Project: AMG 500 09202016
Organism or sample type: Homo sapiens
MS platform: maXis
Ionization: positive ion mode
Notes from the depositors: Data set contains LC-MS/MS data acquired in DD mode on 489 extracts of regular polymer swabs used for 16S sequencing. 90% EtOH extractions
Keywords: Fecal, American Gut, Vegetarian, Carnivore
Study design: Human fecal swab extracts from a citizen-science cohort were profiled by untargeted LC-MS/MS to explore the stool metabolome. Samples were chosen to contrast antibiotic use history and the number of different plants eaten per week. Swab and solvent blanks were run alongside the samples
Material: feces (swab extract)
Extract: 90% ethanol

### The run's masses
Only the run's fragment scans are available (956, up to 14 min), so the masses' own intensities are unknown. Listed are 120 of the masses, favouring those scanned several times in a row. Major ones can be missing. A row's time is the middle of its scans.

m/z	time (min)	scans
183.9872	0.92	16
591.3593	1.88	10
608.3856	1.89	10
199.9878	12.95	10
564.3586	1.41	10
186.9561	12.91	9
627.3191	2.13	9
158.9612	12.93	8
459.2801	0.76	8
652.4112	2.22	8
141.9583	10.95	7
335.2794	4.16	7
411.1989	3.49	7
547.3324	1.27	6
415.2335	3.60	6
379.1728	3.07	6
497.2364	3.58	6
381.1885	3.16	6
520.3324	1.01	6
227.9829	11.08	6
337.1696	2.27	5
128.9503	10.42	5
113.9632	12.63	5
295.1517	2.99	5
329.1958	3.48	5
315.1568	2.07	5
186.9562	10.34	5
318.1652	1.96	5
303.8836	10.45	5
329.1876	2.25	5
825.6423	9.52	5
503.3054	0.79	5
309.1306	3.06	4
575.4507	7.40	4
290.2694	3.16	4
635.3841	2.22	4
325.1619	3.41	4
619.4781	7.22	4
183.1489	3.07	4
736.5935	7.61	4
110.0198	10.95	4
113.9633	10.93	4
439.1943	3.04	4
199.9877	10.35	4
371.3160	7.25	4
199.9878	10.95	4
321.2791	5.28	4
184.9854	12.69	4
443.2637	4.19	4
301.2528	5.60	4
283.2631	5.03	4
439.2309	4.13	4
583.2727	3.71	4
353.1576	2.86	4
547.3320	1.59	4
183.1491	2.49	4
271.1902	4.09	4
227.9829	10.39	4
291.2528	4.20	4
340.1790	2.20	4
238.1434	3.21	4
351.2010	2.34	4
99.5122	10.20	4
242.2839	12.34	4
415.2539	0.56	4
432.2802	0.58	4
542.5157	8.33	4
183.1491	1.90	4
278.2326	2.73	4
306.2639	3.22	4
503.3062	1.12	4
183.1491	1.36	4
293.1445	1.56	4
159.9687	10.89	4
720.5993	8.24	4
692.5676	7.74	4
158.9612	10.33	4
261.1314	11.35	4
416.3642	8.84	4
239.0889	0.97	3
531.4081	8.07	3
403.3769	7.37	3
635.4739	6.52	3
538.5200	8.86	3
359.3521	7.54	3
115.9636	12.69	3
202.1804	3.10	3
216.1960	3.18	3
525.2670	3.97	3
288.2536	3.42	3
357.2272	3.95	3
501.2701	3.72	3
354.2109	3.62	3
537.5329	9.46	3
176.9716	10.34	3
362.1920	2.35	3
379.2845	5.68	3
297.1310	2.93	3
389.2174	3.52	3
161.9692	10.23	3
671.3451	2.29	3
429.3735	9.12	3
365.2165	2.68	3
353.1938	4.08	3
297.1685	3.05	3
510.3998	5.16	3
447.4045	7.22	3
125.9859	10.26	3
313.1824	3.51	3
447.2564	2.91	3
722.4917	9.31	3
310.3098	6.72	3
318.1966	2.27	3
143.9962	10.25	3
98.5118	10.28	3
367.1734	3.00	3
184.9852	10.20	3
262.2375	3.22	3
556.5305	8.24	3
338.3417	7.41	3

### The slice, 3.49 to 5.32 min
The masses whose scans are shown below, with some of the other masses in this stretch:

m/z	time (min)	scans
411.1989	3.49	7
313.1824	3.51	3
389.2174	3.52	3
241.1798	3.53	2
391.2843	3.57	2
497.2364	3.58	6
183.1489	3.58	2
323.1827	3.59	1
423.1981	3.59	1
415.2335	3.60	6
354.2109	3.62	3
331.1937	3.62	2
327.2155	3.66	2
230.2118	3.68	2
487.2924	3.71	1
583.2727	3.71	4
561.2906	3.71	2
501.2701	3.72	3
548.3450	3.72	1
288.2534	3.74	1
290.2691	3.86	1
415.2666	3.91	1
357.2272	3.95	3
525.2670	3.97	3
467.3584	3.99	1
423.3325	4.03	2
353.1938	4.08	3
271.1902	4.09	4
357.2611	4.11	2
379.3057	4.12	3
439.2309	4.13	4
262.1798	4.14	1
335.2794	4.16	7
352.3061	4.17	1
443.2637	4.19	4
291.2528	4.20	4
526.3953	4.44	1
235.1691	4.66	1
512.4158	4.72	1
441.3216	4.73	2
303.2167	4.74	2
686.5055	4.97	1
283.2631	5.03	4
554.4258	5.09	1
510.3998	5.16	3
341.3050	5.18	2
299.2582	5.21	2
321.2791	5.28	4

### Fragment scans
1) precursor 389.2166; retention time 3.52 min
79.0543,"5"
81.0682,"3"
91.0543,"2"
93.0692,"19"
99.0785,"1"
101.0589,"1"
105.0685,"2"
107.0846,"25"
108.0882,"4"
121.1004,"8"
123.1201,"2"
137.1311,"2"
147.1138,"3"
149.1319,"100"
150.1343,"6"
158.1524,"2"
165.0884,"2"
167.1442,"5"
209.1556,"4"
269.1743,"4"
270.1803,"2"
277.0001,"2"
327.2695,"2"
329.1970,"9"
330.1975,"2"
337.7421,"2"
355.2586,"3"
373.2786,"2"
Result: Likely formula C19H32O8 ([M+H]+, ion C19H33O8+). Estimated probability 0.97. Likely class: Carboxylic acids and derivatives.
Peaks:
  79.0543 C6H7+
  93.0692 C7H9+
  107.0846 C8H11+
  121.1004 C9H13+
  149.1319 C11H17+
  269.1743 C15H25O4+
  329.1970 C17H29O6+ (C2H4O2 lost)

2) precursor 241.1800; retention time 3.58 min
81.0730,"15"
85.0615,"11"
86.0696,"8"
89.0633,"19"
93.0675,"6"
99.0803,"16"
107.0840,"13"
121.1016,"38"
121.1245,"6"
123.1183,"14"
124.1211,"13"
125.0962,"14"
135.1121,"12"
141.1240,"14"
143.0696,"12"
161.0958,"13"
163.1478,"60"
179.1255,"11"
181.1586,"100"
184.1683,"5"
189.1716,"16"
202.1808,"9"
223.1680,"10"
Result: Composition C14H25O3+; not identified further. Estimated probability 0.99.
Peaks:
  99.0803 C6H11O+
  121.1016 C9H13+
  125.0962 C8H13O+
  143.0696 C7H11O3+ (C7H14 lost)
  161.0958 C11H13O+
  163.1478 C12H19+ (C2H6O3 lost)
  181.1586 C12H21O+ (C2H4O2 lost)
  223.1680 C14H23O2+ (H2O lost)

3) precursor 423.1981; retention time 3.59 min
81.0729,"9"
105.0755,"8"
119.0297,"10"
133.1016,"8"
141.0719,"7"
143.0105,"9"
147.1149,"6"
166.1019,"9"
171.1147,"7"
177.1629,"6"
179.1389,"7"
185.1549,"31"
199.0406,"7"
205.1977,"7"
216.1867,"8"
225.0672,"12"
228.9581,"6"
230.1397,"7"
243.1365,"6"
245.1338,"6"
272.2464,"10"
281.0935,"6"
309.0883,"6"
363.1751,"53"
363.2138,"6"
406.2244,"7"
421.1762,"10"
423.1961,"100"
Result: Ion formula probably C20H32NaO8+.

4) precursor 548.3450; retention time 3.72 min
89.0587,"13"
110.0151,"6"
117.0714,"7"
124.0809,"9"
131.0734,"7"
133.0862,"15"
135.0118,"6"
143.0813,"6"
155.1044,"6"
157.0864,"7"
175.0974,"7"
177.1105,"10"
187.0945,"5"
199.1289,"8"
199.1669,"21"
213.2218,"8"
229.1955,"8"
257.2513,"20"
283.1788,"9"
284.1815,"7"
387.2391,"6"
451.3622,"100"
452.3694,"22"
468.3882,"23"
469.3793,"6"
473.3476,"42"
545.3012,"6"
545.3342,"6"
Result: Losses from the precursor: SO3 to 468.3882. Small ions: 157.0864 C8H13O3+, 143.0813 C6H11N2O2+, 133.0862 C6H13O3+, 89.0587 C4H9O2+.

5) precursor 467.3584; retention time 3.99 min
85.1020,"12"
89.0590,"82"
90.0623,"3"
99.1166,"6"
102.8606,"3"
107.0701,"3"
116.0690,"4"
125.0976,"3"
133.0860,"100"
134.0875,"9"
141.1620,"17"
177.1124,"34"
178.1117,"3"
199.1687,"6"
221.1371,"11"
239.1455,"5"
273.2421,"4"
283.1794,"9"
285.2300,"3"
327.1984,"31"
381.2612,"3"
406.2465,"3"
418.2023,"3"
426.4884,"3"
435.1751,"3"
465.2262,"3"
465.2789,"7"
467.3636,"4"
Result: Likely formula C24H50O8 ([M+H]+, ion C24H51O8+). Estimated probability 0.95.
Structure candidates for C24H50O8 [M+H]+, most likely first:
  CCCCCCCCCCOCCOCCOCCOCCOCCOCCOCCO, p=0.47
  other, p=0.53
Peaks:
  85.1020 C6H13+
  89.0590 C4H9O2+
  99.1166 C7H15+
  133.0860 C6H13O3+
  177.1124 C8H17O4+
  199.1687 C12H23O2+
  221.1371 C10H21O5+

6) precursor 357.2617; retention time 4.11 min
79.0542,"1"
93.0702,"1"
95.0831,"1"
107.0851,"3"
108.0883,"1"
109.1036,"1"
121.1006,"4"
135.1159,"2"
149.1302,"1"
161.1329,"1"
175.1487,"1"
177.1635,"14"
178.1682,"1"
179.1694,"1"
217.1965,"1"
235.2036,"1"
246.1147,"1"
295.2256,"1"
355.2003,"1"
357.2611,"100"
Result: [M+Na]+ of C18H38O5; a weak lead is 2-[2-[2-(2-decoxyethoxy)ethoxy]ethoxy]ethanol, CCCCCCCCCCOCCOCCOCCOCCO or something close to it. This ion alone may not settle the call. Estimated probability 0.51.
Peaks:
  79.0542 C6H7+
  93.0702 C7H9+
  107.0851 C8H11+
  121.1006 C9H13+
  135.1159 C10H15+
  161.1329 C12H17+
  175.1487 C13H19+
  177.1635 C13H21+
  357.2611 precursor

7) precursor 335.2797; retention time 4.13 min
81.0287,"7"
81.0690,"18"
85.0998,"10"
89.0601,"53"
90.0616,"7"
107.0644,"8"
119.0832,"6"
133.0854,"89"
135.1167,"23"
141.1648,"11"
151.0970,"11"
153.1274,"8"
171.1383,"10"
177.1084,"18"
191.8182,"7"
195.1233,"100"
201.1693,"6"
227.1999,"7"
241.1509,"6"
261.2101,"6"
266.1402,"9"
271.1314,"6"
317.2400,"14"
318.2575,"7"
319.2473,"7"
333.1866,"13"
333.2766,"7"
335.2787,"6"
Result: Elutes with scan 6, and together they fit one molecule, C18H38O5, as [M+Na]+ there and [M+H]+ here. [M+H]+ of C18H38O5; a weak lead is 2-[2-[2-(2-decoxyethoxy)ethoxy]ethoxy]ethanol, CCCCCCCCCCOCCOCCOCCOCCO or something close to it. Estimated probability 0.50.
Peaks:
  81.0690 C6H9+
  135.1167 C10H15+
  151.0970 C6H15O4+
  153.1274 C10H17O+
  171.1383 C10H19O2+
  195.1233 C8H19O5+
  319.2473 C17H35O5+ (CH4 lost)
  335.2787 precursor

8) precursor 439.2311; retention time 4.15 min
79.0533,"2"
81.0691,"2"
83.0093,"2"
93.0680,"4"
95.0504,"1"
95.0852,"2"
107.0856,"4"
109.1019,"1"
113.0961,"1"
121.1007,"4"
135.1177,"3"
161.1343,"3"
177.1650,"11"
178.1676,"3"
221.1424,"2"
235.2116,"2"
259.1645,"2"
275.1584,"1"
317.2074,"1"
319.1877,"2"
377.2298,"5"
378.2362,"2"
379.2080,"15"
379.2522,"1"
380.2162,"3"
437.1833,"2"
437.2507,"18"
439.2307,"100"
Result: Likely formula C21H36O8 ([M+Na]+, ion C21H36NaO8+). Estimated probability 0.94.
Peaks:
  79.0533 C6H7+
  81.0691 C6H9+
  83.0093 C2H4NaO2+
  95.0852 C7H11+
  107.0856 C8H11+
  109.1019 C8H13+
  113.0961 C7H13O+
  121.1007 C9H13+
  317.2074 C18H30NaO3+
  319.1877 C17H28NaO4+
  377.2298 C20H34NaO5+ (CH2O3 lost)
  379.2080 C19H32NaO6+ (C2H4O2 lost)
  439.2307 precursor

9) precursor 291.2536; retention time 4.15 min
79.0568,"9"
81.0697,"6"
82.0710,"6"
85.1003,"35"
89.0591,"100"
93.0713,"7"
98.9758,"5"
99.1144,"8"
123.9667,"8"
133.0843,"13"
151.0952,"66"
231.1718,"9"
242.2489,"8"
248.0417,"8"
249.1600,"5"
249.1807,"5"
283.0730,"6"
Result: Likely formula C16H34O4 ([M+H]+, ion C16H35O4+). A better scan would help confirm this. Estimated probability 0.90.
Structure candidates for C16H34O4 [M+H]+, most likely first:
  2-[2-(2-decoxyethoxy)ethoxy]ethanol, CCCCCCCCCCOCCOCCOCCO, p=0.44
  2-[2-(2-decan-2-yloxyethoxy)ethoxy]ethanol, CCCCCCCCC(C)OCCOCCOCCO, p=0.13
  2-[2-(2-decan-3-yloxyethoxy)ethoxy]ethanol, CCCCCCCC(CC)OCCOCCOCCO, p=0.04
  other, p=0.39
Peaks:
  81.0697 C6H9+
  85.1003 C6H13+
  151.0952 C6H15O4+

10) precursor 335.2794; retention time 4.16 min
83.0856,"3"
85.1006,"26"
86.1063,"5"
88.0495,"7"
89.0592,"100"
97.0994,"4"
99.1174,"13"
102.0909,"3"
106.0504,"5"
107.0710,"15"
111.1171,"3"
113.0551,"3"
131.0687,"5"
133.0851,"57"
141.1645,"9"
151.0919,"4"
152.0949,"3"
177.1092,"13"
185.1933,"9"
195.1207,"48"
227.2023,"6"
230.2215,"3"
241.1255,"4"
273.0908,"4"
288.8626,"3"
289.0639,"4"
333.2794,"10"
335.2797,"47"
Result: Elutes with scan 6, and the two masses fit one molecule, C18H38O5, as [M+Na]+ there and [M+H]+ here. That would make the ion C18H39O5+.
Structure candidates for C18H38O5 [M+H]+, most likely first:
  2-[2-[2-(2-decoxyethoxy)ethoxy]ethoxy]ethanol, CCCCCCCCCCOCCOCCOCCOCCO, p=0.34
  2-[2-[2-[2-(4-methylnonoxy)ethoxy]ethoxy]ethoxy]ethanol, CCCCCC(C)CCCOCCOCCOCCOCCO, p=0.05
  2-[2-[2-[2-(3-methylnonoxy)ethoxy]ethoxy]ethoxy]ethanol, CCCCCCC(C)CCOCCOCCOCCOCCO, p=0.05
  2-[2-[2-[2-(6-methylnonoxy)ethoxy]ethoxy]ethoxy]ethanol, CCCC(C)CCCCCOCCOCCOCCOCCO, p=0.04
  2-[2-[2-[2-(5-methylnonoxy)ethoxy]ethoxy]ethoxy]ethanol, CCCCC(C)CCCCOCCOCCOCCOCCO, p=0.04
  other, p=0.48
Peaks:
  85.1006 C6H13+
  99.1174 C7H15+
  107.0710 C4H11O3+
  141.1645 C10H21+
  335.2797 precursor

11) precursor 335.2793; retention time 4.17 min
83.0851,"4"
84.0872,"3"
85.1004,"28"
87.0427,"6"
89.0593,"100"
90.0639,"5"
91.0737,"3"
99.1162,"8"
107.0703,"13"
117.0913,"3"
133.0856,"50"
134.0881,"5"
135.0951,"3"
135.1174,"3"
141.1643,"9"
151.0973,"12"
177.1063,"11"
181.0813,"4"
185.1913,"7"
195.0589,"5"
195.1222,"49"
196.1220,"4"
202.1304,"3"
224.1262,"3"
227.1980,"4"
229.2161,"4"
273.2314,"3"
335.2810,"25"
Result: Elutes with scan 6, and together they fit one molecule, C18H38O5, as [M+Na]+ there and [M+H]+ here. The ion is then C18H39O5+.
Peaks:
  83.0851 C6H11+
  85.1004 C6H13+
  99.1162 C7H15+
  107.0703 C4H11O3+
  141.1643 C10H21+
  151.0973 C6H15O4+
  195.1222 C8H19O5+
  335.2810 precursor

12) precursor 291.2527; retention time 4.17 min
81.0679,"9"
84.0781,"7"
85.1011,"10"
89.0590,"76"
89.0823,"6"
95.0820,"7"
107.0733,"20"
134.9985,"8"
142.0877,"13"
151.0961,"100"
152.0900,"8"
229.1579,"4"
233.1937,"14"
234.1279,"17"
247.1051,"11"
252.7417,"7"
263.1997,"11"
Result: Likely formula C16H34O4 ([M+H]+, ion C16H35O4+). A better scan would help confirm this. Estimated probability 0.91.
Structure candidates for C16H34O4 [M+H]+, most likely first:
  2-[2-(2-decoxyethoxy)ethoxy]ethanol, CCCCCCCCCCOCCOCCOCCO, p=0.39
  other, p=0.61
Peaks:
  85.1011 C6H13+
  151.0961 C6H15O4+

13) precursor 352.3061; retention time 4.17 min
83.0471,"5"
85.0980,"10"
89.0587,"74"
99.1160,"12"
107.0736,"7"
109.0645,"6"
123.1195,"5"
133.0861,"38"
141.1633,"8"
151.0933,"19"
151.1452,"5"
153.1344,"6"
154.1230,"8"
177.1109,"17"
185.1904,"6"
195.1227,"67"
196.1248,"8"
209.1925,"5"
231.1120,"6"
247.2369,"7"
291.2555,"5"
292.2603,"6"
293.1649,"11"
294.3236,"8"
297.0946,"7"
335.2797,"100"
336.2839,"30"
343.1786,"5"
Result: Comes out with scan 6, and the two masses fit one molecule, C18H38O5, as [M+Na]+ there and [M+NH4]+ here. So this ion is probably C18H42NO5+.
Structure candidates for C18H38O5 [M+NH4]+, most likely first:
  2-[2-[2-(2-decoxyethoxy)ethoxy]ethoxy]ethanol, CCCCCCCCCCOCCOCCOCCOCCO, p=0.37
  2-[2-[2-[2-(8-methylnonoxy)ethoxy]ethoxy]ethoxy]ethanol, CC(C)CCCCCCCOCCOCCOCCOCCO, p=0.05
  other, p=0.58
Peaks:
  99.1160 C7H15+
  109.0645 C7H9O+
  141.1633 C10H21+
  154.1230 C9H16NO+
  185.1904 C12H25O+
  195.1227 C8H19O5+
  335.2797 C18H39O5+ (NH3 lost)

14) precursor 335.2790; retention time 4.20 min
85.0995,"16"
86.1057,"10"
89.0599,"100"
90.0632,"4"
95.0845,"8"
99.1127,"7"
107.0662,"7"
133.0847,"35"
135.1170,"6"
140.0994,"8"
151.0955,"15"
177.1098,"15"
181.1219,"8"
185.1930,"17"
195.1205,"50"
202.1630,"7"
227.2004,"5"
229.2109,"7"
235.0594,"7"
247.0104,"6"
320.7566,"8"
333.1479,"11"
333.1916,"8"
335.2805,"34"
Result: Elutes with scan 6, and the two masses fit one molecule, C18H38O5, as [M+Na]+ there and [M+H]+ here. So this ion is probably C18H39O5+.
Structure candidates for C18H38O5 [M+H]+, most likely first:
  2-[2-[2-(2-decoxyethoxy)ethoxy]ethoxy]ethanol, CCCCCCCCCCOCCOCCOCCOCCO, p=0.34
  2-[2-[2-[2-(4-methylnonoxy)ethoxy]ethoxy]ethoxy]ethanol, CCCCCC(C)CCCOCCOCCOCCOCCO, p=0.05
  2-[2-[2-[2-(3-methylnonoxy)ethoxy]ethoxy]ethoxy]ethanol, CCCCCCC(C)CCOCCOCCOCCOCCO, p=0.05
  2-[2-[2-[2-(6-methylnonoxy)ethoxy]ethoxy]ethoxy]ethanol, CCCC(C)CCCCCOCCOCCOCCOCCO, p=0.04
  2-[2-[2-[2-(5-methylnonoxy)ethoxy]ethoxy]ethoxy]ethanol, CCCCC(C)CCCCOCCOCCOCCOCCO, p=0.04
  other, p=0.48
Peaks:
  95.0845 C7H11+
  135.1170 C10H15+
  151.0955 C6H15O4+
  181.1219 C11H17O2+
  335.2805 precursor

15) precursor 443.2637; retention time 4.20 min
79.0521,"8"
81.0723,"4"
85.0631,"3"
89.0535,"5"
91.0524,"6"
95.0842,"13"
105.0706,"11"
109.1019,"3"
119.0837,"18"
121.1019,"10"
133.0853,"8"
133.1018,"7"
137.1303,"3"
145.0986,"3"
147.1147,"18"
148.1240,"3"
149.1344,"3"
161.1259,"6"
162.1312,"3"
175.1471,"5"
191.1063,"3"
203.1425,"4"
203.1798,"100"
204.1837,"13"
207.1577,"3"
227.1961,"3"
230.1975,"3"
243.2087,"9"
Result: Ion formula probably C23H39O8+. A better scan would help confirm this. Estimated probability 0.81.
Peaks:
  105.0706 C8H9+
  121.1019 C9H13+
  133.0853 C6H13O3+
  133.1018 C10H13+
  175.1471 C13H19+
  203.1425 C14H19O+
  203.1798 C15H23+
  243.2087 C18H27+

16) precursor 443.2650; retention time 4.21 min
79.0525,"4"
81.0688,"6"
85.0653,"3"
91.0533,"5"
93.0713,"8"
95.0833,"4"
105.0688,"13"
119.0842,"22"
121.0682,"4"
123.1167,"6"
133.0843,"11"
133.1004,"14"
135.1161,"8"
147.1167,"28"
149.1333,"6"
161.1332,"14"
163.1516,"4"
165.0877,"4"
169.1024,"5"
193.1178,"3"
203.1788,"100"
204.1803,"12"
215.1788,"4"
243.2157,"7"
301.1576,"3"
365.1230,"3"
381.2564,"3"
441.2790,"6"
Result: Ion formula probably C23H39O8+. Estimated probability 0.56.
Structure candidates for C23H38O8 [M+H]+, most likely first:
  Cochliobolin E, CC(=O)OCC1C2C(COC3OC(CO)C(O)C(O)C3O)=C(C)C1(C)CCC2C(C)C, p=0.11
  other, p=0.89
Peaks:
  81.0688 C6H9+
  91.0533 C7H7+
  105.0688 C8H9+
  123.1167 C9H15+
  133.1004 C10H13+
  135.1161 C10H15+
  147.1167 C11H15+
  149.1333 C11H17+
  161.1332 C12H17+
  203.1788 C15H23+
  215.1788 C16H23+

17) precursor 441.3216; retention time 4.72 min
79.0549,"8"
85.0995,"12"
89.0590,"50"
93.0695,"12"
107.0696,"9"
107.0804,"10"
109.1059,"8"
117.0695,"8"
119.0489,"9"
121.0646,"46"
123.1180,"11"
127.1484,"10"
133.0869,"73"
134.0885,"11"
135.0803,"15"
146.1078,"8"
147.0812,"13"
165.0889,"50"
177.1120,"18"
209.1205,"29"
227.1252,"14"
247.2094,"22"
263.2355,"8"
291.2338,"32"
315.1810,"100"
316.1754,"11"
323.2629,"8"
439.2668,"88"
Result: Composition C25H45O6+; not identified further. A better scan would help confirm this.

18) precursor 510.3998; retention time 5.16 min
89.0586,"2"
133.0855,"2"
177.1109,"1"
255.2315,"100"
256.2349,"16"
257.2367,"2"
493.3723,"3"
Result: [M+NH4]+ of C26H52O8; a weak lead is CCCCCCCCCCCCCC(=O)OCCOCCOCCOCCOCCOCCO or something close to it. Estimated probability 0.60.
Peaks:
  255.2315 C16H31O2+

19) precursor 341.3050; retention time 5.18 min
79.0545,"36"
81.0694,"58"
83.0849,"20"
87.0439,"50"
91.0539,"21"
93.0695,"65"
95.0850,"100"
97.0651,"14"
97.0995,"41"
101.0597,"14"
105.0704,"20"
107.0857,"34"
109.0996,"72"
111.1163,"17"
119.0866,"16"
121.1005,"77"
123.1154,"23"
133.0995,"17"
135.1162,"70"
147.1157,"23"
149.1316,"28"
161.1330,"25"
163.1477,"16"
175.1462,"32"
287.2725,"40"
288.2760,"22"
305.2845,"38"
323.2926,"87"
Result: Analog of MG 18:2; mass difference -13.9793, +H2 -O. So [M+H]+ of C21H40O3. The formula is firmer than the structure.
Peaks:
  79.0545 C6H7+
  81.0694 C6H9+
  83.0849 C6H11+
  91.0539 C7H7+
  93.0695 C7H9+
  95.0850 C7H11+
  97.0651 C6H9O+
  105.0704 C8H9+
  107.0857 C8H11+
  111.1163 C8H15+
  121.1005 C9H13+
  135.1162 C10H15+
  147.1157 C11H15+
  149.1316 C11H17+
  161.1330 C12H17+
  163.1477 C12H19+
  323.2926 C21H39O2+ (H2O lost)

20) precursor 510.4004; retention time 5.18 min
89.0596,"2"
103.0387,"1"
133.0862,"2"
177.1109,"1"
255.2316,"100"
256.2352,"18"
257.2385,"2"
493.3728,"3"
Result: [M+NH4]+ of C26H52O8; a weak lead is CCCCCCCCCCCCCC(=O)OCCOCCOCCOCCOCCOCCO or something close to it. Estimated probability 0.60.
Peaks:
  255.2316 C16H31O2+

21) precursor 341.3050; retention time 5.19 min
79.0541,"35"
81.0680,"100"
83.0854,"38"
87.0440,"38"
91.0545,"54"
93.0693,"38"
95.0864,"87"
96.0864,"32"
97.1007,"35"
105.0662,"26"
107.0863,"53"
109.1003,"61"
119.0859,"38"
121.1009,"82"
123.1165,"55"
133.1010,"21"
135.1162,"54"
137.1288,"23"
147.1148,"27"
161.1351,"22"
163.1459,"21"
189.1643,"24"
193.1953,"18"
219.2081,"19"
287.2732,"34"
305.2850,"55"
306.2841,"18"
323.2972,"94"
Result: Likely formula C21H40O3 ([M+H]+, ion C21H41O3+). Estimated probability 0.95.
Structure candidates for C21H40O3 [M+H]+, most likely first:
  henicosa-12,15-diene-1,2,4-triol, CCCCCC=CCC=CCCCCCCCC(O)CC(O)CO, p=0.27
  henicosa-12,15-diene-1,2,3-triol, CCCCCC=CCC=CCCCCCCCCC(O)C(O)CO, p=0.05
  other, p=0.68
Peaks:
  79.0541 C6H7+
  83.0854 C6H11+
  87.0440 C4H7O2+
  91.0545 C7H7+
  93.0693 C7H9+
  95.0864 C7H11+
  97.1007 C7H13+
  107.0863 C8H11+
  109.1003 C8H13+
  119.0859 C9H11+
  121.1009 C9H13+
  123.1165 C9H15+
  133.1010 C10H13+
  135.1162 C10H15+
  193.1953 C14H25+
  287.2732 C21H35+ (3 H2O lost)
  305.2850 C21H37O+ (2 H2O lost)

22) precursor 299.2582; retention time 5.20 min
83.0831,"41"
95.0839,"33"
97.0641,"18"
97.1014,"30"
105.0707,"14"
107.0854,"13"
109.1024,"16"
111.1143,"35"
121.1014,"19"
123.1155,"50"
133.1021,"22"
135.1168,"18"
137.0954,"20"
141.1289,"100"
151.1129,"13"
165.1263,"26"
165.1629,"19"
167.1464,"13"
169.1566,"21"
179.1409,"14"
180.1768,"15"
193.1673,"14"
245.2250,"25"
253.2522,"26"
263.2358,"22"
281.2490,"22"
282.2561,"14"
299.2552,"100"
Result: Losses from the precursor: 2 H2O to 263.2358, CH2O2 to 253.2522, 3 H2O to 245.2250. Small ions: 165.1629 C12H21+, 97.1014 C7H13+.

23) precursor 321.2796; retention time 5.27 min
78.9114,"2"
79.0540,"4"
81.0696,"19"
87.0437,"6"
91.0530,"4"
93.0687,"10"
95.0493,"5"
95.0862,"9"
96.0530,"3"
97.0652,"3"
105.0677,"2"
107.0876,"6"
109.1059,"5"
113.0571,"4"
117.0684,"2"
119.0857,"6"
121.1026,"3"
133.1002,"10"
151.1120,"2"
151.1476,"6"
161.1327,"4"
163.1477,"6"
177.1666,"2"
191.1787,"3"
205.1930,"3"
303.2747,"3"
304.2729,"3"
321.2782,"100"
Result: Tentatively the lipid FA 21:3 (C21H36O2, [M+H]+). Estimated probability 0.50.
Peaks:
  79.0540 C6H7+
  81.0696 C6H9+
  87.0437 C4H7O2+
  93.0687 C7H9+
  95.0493 C6H7O+
  95.0862 C7H11+
  97.0652 C6H9O+
  119.0857 C9H11+
  133.1002 C10H13+
  151.1120 C10H15O+
  151.1476 C11H19+
  161.1327 C12H17+
  163.1477 C12H19+
  191.1787 C14H23+
  321.2782 precursor

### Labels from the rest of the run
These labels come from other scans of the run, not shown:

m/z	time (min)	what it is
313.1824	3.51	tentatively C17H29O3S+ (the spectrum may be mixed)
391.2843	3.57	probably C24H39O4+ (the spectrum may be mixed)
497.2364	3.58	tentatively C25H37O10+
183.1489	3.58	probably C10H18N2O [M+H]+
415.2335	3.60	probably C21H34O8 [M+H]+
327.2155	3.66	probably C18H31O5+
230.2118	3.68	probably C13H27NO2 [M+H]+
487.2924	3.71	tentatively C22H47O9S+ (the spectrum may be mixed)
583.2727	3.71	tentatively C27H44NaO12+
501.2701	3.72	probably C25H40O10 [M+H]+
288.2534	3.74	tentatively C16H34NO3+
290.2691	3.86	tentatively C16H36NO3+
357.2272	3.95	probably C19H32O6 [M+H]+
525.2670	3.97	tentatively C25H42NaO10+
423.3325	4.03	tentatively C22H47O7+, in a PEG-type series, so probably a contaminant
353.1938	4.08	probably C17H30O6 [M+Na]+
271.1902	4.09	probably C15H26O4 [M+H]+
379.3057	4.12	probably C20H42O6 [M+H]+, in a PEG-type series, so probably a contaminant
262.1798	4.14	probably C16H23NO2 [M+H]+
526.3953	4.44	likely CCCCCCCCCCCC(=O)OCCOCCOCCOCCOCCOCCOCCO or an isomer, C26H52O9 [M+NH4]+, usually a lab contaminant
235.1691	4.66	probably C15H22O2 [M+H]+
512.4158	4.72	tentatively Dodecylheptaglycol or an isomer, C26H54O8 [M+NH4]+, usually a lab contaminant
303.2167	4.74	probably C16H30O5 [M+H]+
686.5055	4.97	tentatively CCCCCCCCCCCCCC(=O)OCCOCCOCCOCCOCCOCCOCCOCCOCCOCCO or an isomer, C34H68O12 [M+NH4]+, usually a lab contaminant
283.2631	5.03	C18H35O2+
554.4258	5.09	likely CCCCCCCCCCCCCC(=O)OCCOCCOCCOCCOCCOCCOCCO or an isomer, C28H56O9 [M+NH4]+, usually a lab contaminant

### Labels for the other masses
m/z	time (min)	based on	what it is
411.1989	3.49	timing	probably [M+Na]+ of the molecule that gives 389.2174 (C19H32O8)
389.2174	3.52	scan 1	probably C19H32O8 [M+H]+
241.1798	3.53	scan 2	C14H25O3+
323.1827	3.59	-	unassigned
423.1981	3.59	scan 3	tentatively C20H32NaO8+
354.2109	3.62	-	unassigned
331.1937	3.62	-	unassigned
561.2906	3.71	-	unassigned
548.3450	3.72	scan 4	unassigned
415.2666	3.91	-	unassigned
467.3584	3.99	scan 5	probably C24H50O8 [M+H]+, in a PEG-type series, so probably a contaminant
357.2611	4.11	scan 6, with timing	probably [M+Na]+ of the molecule that gives 335.2794 (C18H38O5), usually a lab contaminant
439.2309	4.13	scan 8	probably C21H36O8 [M+Na]+
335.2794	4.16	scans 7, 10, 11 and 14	tentatively 2-[2-[2-(2-decoxyethoxy)ethoxy]ethoxy]ethanol or an isomer, C18H38O5 [M+H]+, usually a lab contaminant
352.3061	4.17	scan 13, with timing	probably [M+NH4]+ of the molecule that gives 335.2794 (C18H38O5), usually a lab contaminant
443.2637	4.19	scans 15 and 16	tentatively C23H39O8+
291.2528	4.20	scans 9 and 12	probably C16H34O4 [M+H]+, in a PEG-type series, so probably a contaminant
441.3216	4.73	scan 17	probably C25H45O6+
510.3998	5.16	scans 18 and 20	tentatively CCCCCCCCCCCCCC(=O)OCCOCCOCCOCCOCCOCCO or an isomer, C26H52O8 [M+NH4]+, usually a lab contaminant
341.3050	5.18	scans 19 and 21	probably C21H40O3 [M+H]+
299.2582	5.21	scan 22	unassigned
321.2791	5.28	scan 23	tentatively FA 21:3, C21H36O2 [M+H]+

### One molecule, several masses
- At 3.52 min, 2 masses probably come from one molecule, C19H32O8: 389.2174 [M+H]+ and 411.1989 [M+Na]+.
- At 4.16 min, 3 masses probably come from one molecule, tentatively 2-[2-[2-(2-decoxyethoxy)ethoxy]ethoxy]ethanol or an isomer (C18H38O5), usually a lab contaminant: 335.2794 [M+H]+, 357.2611 [M+Na]+ and 352.3061 [M+NH4]+.